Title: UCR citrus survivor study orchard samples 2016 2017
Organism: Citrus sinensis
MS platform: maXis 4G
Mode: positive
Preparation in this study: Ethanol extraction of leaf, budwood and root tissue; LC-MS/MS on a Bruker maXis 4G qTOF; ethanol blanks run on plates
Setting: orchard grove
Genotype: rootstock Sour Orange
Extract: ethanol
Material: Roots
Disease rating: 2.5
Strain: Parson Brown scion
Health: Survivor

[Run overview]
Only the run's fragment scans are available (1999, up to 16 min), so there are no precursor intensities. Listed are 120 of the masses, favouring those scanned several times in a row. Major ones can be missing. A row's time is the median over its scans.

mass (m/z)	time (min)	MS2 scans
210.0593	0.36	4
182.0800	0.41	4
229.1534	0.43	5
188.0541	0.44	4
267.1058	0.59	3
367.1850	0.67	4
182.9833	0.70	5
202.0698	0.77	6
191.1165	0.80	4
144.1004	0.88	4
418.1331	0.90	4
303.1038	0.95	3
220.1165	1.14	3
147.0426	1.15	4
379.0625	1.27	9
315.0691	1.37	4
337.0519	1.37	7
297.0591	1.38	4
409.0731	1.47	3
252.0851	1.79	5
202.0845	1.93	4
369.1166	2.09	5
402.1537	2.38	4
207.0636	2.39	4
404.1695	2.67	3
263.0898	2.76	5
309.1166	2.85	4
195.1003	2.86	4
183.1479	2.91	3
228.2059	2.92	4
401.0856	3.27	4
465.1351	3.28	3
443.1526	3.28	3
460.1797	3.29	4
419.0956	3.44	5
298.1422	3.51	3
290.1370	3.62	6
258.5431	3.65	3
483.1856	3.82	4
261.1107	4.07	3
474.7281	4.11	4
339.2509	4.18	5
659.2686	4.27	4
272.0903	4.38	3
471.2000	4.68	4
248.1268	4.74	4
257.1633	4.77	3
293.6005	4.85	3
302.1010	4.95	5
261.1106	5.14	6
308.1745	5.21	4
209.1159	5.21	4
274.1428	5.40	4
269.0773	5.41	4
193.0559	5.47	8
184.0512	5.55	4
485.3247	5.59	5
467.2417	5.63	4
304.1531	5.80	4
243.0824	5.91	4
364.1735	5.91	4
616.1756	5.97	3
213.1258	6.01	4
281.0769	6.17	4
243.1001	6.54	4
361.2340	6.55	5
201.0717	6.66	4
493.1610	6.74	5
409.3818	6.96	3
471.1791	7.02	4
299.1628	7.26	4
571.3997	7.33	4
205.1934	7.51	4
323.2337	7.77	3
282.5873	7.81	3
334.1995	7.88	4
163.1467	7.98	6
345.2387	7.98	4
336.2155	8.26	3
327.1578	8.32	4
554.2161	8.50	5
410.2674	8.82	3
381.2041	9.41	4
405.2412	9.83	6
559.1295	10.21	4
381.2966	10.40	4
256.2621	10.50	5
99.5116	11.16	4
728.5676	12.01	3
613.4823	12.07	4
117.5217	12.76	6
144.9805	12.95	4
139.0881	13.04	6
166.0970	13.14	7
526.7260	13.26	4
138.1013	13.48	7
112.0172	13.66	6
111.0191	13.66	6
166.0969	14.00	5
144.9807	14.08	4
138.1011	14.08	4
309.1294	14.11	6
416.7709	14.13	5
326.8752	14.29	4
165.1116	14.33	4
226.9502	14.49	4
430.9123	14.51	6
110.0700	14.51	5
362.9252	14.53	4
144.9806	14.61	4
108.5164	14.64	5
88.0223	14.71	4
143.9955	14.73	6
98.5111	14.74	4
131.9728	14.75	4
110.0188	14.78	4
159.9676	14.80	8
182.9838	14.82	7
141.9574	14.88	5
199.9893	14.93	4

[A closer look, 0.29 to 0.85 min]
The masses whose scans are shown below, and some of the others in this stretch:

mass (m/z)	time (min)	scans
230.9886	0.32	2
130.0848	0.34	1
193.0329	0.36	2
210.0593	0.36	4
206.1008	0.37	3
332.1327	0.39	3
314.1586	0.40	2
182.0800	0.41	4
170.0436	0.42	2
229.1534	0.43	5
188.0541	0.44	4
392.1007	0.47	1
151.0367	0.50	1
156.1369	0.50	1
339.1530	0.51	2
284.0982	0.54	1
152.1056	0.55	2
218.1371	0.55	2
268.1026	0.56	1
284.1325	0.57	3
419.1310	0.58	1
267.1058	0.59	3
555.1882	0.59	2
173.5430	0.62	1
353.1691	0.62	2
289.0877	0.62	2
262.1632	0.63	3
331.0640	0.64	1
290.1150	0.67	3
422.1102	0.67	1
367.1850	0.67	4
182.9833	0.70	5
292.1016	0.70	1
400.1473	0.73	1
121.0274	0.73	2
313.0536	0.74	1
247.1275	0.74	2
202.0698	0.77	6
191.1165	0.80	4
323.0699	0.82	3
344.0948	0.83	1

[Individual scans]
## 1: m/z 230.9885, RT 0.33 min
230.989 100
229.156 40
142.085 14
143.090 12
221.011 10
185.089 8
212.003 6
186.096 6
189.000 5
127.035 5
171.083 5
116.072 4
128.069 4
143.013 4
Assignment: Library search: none. No formula scored well.

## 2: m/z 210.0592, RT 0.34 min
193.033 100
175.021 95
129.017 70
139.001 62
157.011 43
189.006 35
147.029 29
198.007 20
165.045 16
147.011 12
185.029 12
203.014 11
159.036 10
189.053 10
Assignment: Tentative composition C6H12NO7+.
Peaks:
  193.033 C6H9O7+ loss of NH3
  175.021 C6H7O6+ loss of H2O + NH3
  157.011 C6H5O5+ loss of 2 H2O + NH3
  147.029 C5H7O5+ loss of CH5NO2
  129.017 C5H5O4+

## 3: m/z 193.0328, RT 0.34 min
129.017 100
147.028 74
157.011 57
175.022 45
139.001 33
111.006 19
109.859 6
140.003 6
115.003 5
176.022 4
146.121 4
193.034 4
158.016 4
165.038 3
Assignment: Neutral formula C6H8O7 ([M+H]+); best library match Citric acid, SMILES O=C(O)CC(O)(CC(=O)O)C(=O)O.
Peaks:
  193.034 C6H9O7+ precursor
  175.022 C6H7O6+ loss of H2O
  157.011 C6H5O5+ loss of 2 H2O
  147.028 C5H7O5+ loss of CH2O2
  129.017 C5H5O4+ loss of CH2O2 + H2O
  111.006 C5H3O3+

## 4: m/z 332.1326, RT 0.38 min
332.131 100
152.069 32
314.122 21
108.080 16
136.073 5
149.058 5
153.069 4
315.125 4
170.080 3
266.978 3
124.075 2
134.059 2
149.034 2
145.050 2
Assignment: Tentatively Pyridoxine + O-Hex, Cc1ncc(COC2OC(CO)C(O)C(O)C2O)c(CO)c1O or a related isomer (C14H21NO8, [M+H]+). Likely class: Pyridines and derivatives.
Candidates for C14H21NO8 [M+H]+, with the chance of each:
  Pyridoxine + O-Hex, Cc1ncc(COC2OC(CO)C(O)C(O)C2O)c(CO)c1O 0.23
  Cc1ncc(COCC2OC(O)C(O)C(O)C2O)c(CO)c1O 0.06
  Cc1ncc(COC2(CO)OC(CO)C(O)C2O)c(CO)c1O 0.04
  other 0.67
Peaks:
  332.131 C14H22NO8+ precursor
  314.122 C14H20NO7+ loss of H2O
  170.080 C8H12NO3+
  153.069 C12H9+
  152.069 C8H10NO2+
  149.058 C9H9O2+
  134.059 C8H8NO+
  124.075 C7H10NO+
  108.080 C7H10N+

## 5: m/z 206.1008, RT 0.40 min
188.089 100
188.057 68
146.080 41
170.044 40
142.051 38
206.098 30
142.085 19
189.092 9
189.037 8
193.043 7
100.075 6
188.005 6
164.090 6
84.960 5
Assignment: The ion is C8H16NO5+. A better scan would help confirm this.
Peaks:
  188.089 C8H14NO4+ loss of H2O
  164.090 C6H14NO4+ loss of C2H2O
  146.080 C6H12NO3+ loss of C2H4O2
  142.085 C7H12NO2+ loss of CH2O2 + H2O
  100.075 C5H10NO+

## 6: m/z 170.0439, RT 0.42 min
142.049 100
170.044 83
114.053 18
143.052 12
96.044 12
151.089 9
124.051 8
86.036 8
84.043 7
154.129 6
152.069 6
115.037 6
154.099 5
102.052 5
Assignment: Tentative composition C7H8NO4+.
Peaks:
  170.044 C7H8NO4+ precursor
  142.049 C6H8NO3+ loss of CO
  115.037 C5H7O3+ loss of C2HNO
  114.053 C5H8NO2+ loss of C2O2
  96.044 C5H6NO+ loss of C2H2O3
  84.043 C4H6NO+ loss of C3H2O3

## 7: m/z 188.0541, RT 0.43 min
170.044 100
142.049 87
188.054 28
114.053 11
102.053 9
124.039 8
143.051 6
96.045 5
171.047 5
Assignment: The ion is C7H10NO5+. Likely class: Carboxylic acids and derivatives.
Peaks:
  188.054 C7H10NO5+ precursor
  170.044 C7H8NO4+ loss of H2O
  142.049 C6H8NO3+ loss of CH2O2
  124.039 C6H6NO2+ loss of CH2O2 + H2O
  114.053 C5H8NO2+ loss of C2H2O3
  102.053 C4H8NO2+ loss of C3H2O3
  96.045 C5H6NO+ loss of C2H4O4

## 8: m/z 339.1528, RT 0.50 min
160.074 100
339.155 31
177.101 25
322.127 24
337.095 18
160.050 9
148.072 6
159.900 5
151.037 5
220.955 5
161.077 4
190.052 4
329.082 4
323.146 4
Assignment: C16H23N2O6+; most likely C16H22N2O6 as [M+H]+. No structure assigned. A better scan would help confirm this.
Candidates for C16H22N2O6 [M+H]+, with the chance of each:
  NCCc1c[nH]c2ccc(OC3OC(CO)C(O)C(O)C3O)cc12 (in silico) 0.07
  NCCc1cn(C2CC(O)C(O)C(O)(CO)O2)c2ccc(O)cc12 0.03
  other 0.90
Peaks:
  339.155 C16H23N2O6+ precursor
  322.127 C16H20NO6+ loss of NH3
  177.101 C10H13N2O+
  160.074 C10H10NO+
  151.037 C8H7O3+

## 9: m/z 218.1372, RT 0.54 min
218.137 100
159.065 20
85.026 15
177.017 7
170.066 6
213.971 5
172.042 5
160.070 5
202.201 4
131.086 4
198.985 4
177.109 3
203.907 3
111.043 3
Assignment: Tentative composition C10H20NO4+.

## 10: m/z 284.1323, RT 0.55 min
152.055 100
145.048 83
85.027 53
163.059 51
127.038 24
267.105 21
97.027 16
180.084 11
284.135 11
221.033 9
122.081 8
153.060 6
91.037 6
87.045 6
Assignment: The ion is C10H22NO8+.
Peaks:
  267.105 C10H19O8+ loss of NH3
  180.084 C6H14NO5+
  163.059 C6H11O5+
  152.055 C4H10NO5+
  145.048 C6H9O4+
  127.038 C6H7O3+
  97.027 C5H5O2+
  91.037 C3H7O3+
  85.027 C4H5O2+

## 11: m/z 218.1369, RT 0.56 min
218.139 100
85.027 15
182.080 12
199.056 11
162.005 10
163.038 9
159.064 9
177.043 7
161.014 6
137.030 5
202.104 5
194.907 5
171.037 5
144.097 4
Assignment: The ion is C10H20NO4+. A better scan would help confirm this.

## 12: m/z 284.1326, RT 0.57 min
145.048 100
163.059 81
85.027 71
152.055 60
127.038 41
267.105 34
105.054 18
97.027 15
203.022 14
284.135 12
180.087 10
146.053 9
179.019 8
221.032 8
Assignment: The ion is C10H22NO8+.
Peaks:
  267.105 C10H19O8+ loss of NH3
  163.059 C6H11O5+
  152.055 C4H10NO5+
  145.048 C6H9O4+
  127.038 C6H7O3+
  105.054 C4H9O3+
  97.027 C5H5O2+
  85.027 C4H5O2+

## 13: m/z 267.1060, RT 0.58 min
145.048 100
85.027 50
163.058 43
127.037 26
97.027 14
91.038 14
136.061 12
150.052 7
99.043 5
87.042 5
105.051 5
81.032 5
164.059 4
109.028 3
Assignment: Tentative composition C10H19O8+.
Peaks:
  163.058 C6H11O5+
  145.048 C6H9O4+
  127.037 C6H7O3+
  99.043 C5H7O2+
  97.027 C5H5O2+
  91.038 C3H7O3+
  87.042 C4H7O2+
  85.027 C4H5O2+
  81.032 C5H5O+

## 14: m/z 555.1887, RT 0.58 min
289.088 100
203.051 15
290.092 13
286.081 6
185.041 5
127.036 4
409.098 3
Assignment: Tentative composition C20H36NaO16+.

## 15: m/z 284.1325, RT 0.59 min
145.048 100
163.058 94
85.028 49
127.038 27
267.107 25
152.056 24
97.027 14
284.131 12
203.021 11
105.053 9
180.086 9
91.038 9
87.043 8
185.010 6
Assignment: C10H22NO8+; most likely C10H18O8 as [M+NH4]+. No structure assigned.
Peaks:
  284.131 C10H22NO8+ precursor
  267.107 C10H19O8+ loss of NH3
  180.086 C6H14NO5+
  163.058 C6H11O5+
  145.048 C6H9O4+
  127.038 C6H7O3+
  105.053 C4H9O3+
  97.027 C5H5O2+
  91.038 C3H7O3+
  87.043 C4H7O2+
  85.028 C4H5O2+

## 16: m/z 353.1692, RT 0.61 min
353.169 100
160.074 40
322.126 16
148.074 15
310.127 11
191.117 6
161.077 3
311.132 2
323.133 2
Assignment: Tentatively CNCCc1c[nH]c2ccc(OC3OC(CO)C(O)C(O)C3O)cc12 or a related isomer (C17H24N2O6, [M+H]+). Likely class: Organooxygen compounds.
Peaks:
  353.169 C17H25N2O6+ precursor
  322.126 C16H20NO6+ loss of CH5N
  310.127 C15H20NO6+ loss of C2H5N
  191.117 C11H15N2O+
  160.074 C10H10NO+
  148.074 C9H10NO+

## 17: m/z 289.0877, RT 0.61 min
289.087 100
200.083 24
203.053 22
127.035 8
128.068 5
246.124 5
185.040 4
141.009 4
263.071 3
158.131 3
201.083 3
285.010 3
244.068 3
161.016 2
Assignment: Comes out with scan 15, and together they fit one molecule, C10H18O8, as [M+NH4]+ there and [M+Na]+ here. That would make the ion C10H18NaO8+.

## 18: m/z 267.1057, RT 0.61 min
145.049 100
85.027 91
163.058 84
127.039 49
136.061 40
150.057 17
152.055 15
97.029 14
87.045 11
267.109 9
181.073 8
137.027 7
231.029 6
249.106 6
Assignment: Appears at about the same time as scan 15, and the two masses fit one molecule, C10H18O8, as [M+NH4]+ there and [M+H]+ here. That would make the ion C10H19O8+.
Peaks:
  163.058 C6H11O5+
  145.049 C6H9O4+
  127.039 C6H7O3+
  97.029 C5H5O2+
  87.045 C4H7O2+
  85.027 C4H5O2+

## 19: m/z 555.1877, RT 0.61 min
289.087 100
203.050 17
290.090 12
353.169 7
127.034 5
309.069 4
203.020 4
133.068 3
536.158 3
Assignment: Elutes with scan 15, and the two masses fit one molecule, C10H18O8, as [M+NH4]+ there and [2M+Na]+ here. So this ion is probably C20H36NaO16+.
Peaks:
  203.050 C6H12NaO6+

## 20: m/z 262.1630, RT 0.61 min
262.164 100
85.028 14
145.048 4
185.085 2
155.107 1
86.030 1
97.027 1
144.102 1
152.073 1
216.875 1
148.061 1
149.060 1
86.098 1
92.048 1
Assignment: Tentative composition C12H24NO5+. A better scan would help confirm this.
Peaks:
  262.164 C12H24NO5+ precursor
  145.048 C6H9O4+
  97.027 C5H5O2+
  92.048 C6H6N+
  85.028 C4H5O2+

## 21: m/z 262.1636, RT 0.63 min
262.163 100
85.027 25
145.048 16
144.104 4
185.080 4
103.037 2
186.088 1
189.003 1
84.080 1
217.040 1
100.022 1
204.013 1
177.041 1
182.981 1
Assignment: Tentative composition C12H24NO5+.
Peaks:
  262.163 C12H24NO5+ precursor
  185.080 C9H13O4+
  145.048 C6H9O4+
  85.027 C4H5O2+
  84.080 C5H10N+

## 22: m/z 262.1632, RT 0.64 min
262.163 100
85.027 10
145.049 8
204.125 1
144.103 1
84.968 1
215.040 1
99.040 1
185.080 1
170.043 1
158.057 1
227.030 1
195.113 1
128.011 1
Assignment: Tentative composition C12H24NO5+.
Peaks:
  262.163 C12H24NO5+ precursor
  185.080 C9H13O4+
  145.049 C6H9O4+
  85.027 C4H5O2+

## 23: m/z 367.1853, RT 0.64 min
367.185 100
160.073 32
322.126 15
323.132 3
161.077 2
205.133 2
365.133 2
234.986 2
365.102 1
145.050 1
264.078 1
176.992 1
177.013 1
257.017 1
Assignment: Tentatively CN(C)CCc1c[nH]c2ccc(OC3OC(CO)C(O)C(O)C3O)cc12 or a related isomer (C18H26N2O6, [M+H]+).
Peaks:
  367.185 C18H27N2O6+ precursor
  322.126 C16H20NO6+ loss of C2H7N
  205.133 C12H17N2O+
  160.073 C10H10NO+

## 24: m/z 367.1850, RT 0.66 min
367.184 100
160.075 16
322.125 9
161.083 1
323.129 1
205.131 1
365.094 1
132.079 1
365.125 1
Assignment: Tentatively CN(C)CCc1c[nH]c2ccc(OC3OC(CO)C(O)C(O)C3O)cc12 or a related isomer (C18H26N2O6, [M+H]+).
Peaks:
  367.184 C18H27N2O6+ precursor
  322.125 C16H20NO6+ loss of C2H7N
  205.131 C12H17N2O+
  160.075 C10H10NO+
  132.079 C9H10N+

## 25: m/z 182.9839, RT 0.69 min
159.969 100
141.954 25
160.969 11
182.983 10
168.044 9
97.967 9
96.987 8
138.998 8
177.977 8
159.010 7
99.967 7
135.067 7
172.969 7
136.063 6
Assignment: Reads as inorganic or metal-containing ion. A better scan would help confirm this.

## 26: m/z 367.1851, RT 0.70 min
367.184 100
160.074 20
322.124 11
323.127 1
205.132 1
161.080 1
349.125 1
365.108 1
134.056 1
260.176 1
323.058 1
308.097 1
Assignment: Tentatively CN(C)CCc1c[nH]c2ccc(OC3OC(CO)C(O)C(O)C3O)cc12 or a related isomer (C18H26N2O6, [M+H]+).
Peaks:
  367.184 C18H27N2O6+ precursor
  322.124 C16H20NO6+ loss of C2H7N
  205.132 C12H17N2O+
  160.074 C10H10NO+

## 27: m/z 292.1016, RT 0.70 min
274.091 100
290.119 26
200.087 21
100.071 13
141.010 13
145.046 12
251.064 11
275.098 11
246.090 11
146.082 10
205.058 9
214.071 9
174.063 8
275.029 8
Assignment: Tentative composition C11H18NO8+. A better scan would help confirm this.
Candidates, with the chance of each:
  5-N-Acetyl-2-deoxy-2,3-didehydro-neuraminic acid, CC(=O)NC1C(O)C=C(C(=O)O)OC1C(O)C(O)CO as [M+H]+ 0.23
  N-acetylneuraminate, CC(=O)NC1C(O)CC(O)(C(=O)O)OC1C(O)C(O)CO as [M+H-H2O]+ 0.12
  N-acetyl-2,7-anhydro-alpha-neuraminic acid, CC(=O)NC1C(O)CC2(C(=O)O)OC(C(O)CO)C1O2 as [M+H]+ 0.04
  other 0.61
Peaks:
  274.091 C11H16NO7+ loss of H2O
  214.071 C9H12NO5+ loss of C2H6O3

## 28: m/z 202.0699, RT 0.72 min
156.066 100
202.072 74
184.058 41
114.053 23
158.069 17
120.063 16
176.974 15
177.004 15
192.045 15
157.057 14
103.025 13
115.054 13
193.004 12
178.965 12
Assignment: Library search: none. No formula scored well. Mass differences fit H2O to 184.058. By mass alone: 115.054 C9H7+.

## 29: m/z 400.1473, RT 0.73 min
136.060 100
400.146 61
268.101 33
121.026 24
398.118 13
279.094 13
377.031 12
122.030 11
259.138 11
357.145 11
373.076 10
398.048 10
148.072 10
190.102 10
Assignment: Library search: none. No formula scored well. Mass differences fit C5H8O4 to 268.101.

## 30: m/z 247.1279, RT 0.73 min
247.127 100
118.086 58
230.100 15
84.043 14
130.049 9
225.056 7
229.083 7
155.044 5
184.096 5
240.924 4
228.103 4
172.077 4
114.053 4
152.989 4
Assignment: Tentative composition C10H19N2O5+. Likely class: Carboxylic acids and derivatives.
Candidates for C10H18N2O5 [M+H]+, with the chance of each:
  gamma-glutamylvaline, CC(C)C(NC(=O)CCC(N)C(=O)O)C(=O)O 0.29
  2-amino-5-[[(1S)-1-carboxybutyl]amino]-5-oxopentanoic acid, CCCC(NC(=O)CCC(N)C(=O)O)C(=O)O 0.15
  other 0.56
Peaks:
  247.127 C10H19N2O5+ precursor
  230.100 C10H16NO5+ loss of NH3
  184.096 C9H14NO3+ loss of CH5NO2
  130.049 C5H8NO3+
  118.086 C5H12NO2+
  114.053 C5H8NO2+
  84.043 C4H6NO+

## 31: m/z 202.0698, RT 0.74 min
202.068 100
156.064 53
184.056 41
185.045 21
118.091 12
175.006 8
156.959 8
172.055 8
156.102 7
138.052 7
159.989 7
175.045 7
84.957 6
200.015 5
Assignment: The ion is C8H12NO5+. A better scan would help confirm this.

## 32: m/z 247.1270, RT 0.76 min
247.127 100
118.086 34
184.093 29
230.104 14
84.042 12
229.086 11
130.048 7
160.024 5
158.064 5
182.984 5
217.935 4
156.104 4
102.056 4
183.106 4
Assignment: Tentative composition C10H19N2O5+. A better scan would help confirm this.

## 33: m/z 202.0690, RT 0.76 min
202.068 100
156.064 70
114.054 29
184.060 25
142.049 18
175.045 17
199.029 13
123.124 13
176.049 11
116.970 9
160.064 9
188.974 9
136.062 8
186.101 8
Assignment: Tentative composition C8H12NO5+. A better scan would help confirm this.
Peaks:
  202.068 C8H12NO5+ precursor
  184.060 C8H10NO4+ loss of H2O
  156.064 C7H10NO3+ loss of CH2O2
  142.049 C6H8NO3+ loss of C2H4O2
  114.054 C5H8NO2+ loss of C3H4O3

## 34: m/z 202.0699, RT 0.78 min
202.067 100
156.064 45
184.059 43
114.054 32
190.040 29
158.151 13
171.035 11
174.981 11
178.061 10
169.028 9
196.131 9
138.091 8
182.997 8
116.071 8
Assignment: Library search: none. Formula candidates: C8H12NO5+ 0.86. If right, neutral C8H11NO5, [M+H]+. If C8H12NO5+: fragments: 184.059 C8H10NO4+, 156.064 C7H10NO3+, 114.054 C5H8NO2+.

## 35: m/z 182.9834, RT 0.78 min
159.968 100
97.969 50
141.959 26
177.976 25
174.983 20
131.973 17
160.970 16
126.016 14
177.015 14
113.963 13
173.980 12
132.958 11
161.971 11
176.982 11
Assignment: Reads as inorganic or metal-containing ion.

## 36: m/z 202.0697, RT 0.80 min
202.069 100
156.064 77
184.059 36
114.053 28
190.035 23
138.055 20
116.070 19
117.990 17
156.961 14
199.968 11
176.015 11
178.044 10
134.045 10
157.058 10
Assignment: Tentative composition C8H12NO5+.
Peaks:
  202.069 C8H12NO5+ precursor
  184.059 C8H10NO4+ loss of H2O
  156.064 C7H10NO3+ loss of CH2O2
  138.055 C7H8NO2+ loss of CH2O2 + H2O
  134.045 C4H8NO4+ loss of C4H4O
  116.070 C5H10NO2+ loss of C3H2O3
  114.053 C5H8NO2+ loss of C3H4O3

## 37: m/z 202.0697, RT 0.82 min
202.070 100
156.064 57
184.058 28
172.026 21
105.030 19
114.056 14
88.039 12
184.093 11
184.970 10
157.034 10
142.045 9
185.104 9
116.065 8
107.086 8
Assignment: The ion is C8H12NO5+. A better scan would help confirm this.

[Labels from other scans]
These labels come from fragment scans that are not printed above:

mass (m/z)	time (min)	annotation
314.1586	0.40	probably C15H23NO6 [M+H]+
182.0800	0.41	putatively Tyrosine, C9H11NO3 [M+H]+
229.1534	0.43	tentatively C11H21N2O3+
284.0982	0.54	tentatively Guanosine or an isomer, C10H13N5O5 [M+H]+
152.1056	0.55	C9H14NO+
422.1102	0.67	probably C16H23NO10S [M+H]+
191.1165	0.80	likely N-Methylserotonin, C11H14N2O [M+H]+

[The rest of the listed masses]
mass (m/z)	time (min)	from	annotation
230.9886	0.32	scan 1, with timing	probably [M+K]+ of the molecule that gives 193.0329 (putatively Citric acid)
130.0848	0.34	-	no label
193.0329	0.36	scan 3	putatively Citric acid, C6H8O7 [M+H]+
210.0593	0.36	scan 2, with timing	probably [M+NH4]+ of the molecule that gives 193.0329 (putatively Citric acid)
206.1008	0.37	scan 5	probably C8H16NO5+
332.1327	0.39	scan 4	tentatively Pyridoxine + O-Hex or an isomer, C14H21NO8 [M+H]+
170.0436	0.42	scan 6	tentatively C7H8NO4+
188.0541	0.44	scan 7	C7H10NO5+
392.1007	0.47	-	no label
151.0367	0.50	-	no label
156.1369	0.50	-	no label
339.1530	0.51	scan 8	probably C16H22N2O6 [M+H]+
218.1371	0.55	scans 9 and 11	tentatively C10H20NO4+
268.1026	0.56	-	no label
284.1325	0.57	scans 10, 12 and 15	probably C10H18O8 [M+NH4]+
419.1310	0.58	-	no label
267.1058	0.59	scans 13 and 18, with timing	probably [M+H]+ of the molecule that gives 284.1325 (C10H18O8)
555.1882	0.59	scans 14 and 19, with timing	probably [2M+Na]+ of the molecule that gives 284.1325 (C10H18O8)
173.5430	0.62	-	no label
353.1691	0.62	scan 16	tentatively CNCCc1c[nH]c2ccc(OC3OC(CO)C(O)C(O)C3O)cc12 or an isomer, C17H24N2O6 [M+H]+
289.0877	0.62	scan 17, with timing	probably [M+Na]+ of the molecule that gives 284.1325 (C10H18O8)
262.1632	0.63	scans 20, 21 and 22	tentatively C12H24NO5+
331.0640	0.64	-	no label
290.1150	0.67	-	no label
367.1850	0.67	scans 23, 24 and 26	tentatively CN(C)CCc1c[nH]c2ccc(OC3OC(CO)C(O)C(O)C3O)cc12 or an isomer, C18H26N2O6 [M+H]+
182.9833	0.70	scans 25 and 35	probably an inorganic or metal-containing ion
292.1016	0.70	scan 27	tentatively C11H18NO8+
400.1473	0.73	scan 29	no label
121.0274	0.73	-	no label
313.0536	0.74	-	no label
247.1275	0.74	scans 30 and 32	tentatively C10H19N2O5+
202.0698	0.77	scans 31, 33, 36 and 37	probably C8H12NO5+
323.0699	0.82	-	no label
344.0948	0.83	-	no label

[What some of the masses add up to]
- At 0.36 min, 3 masses probably come from one molecule, putatively Citric acid (C6H8O7): 193.0329 [M+H]+, 210.0593 [M+NH4]+ and 230.9886 [M+K]+.
- At 0.57 min, 4 masses probably come from one molecule, C10H18O8: 284.1325 [M+NH4]+, 267.1058 [M+H]+, 289.0877 [M+Na]+ and 555.1882 [2M+Na]+.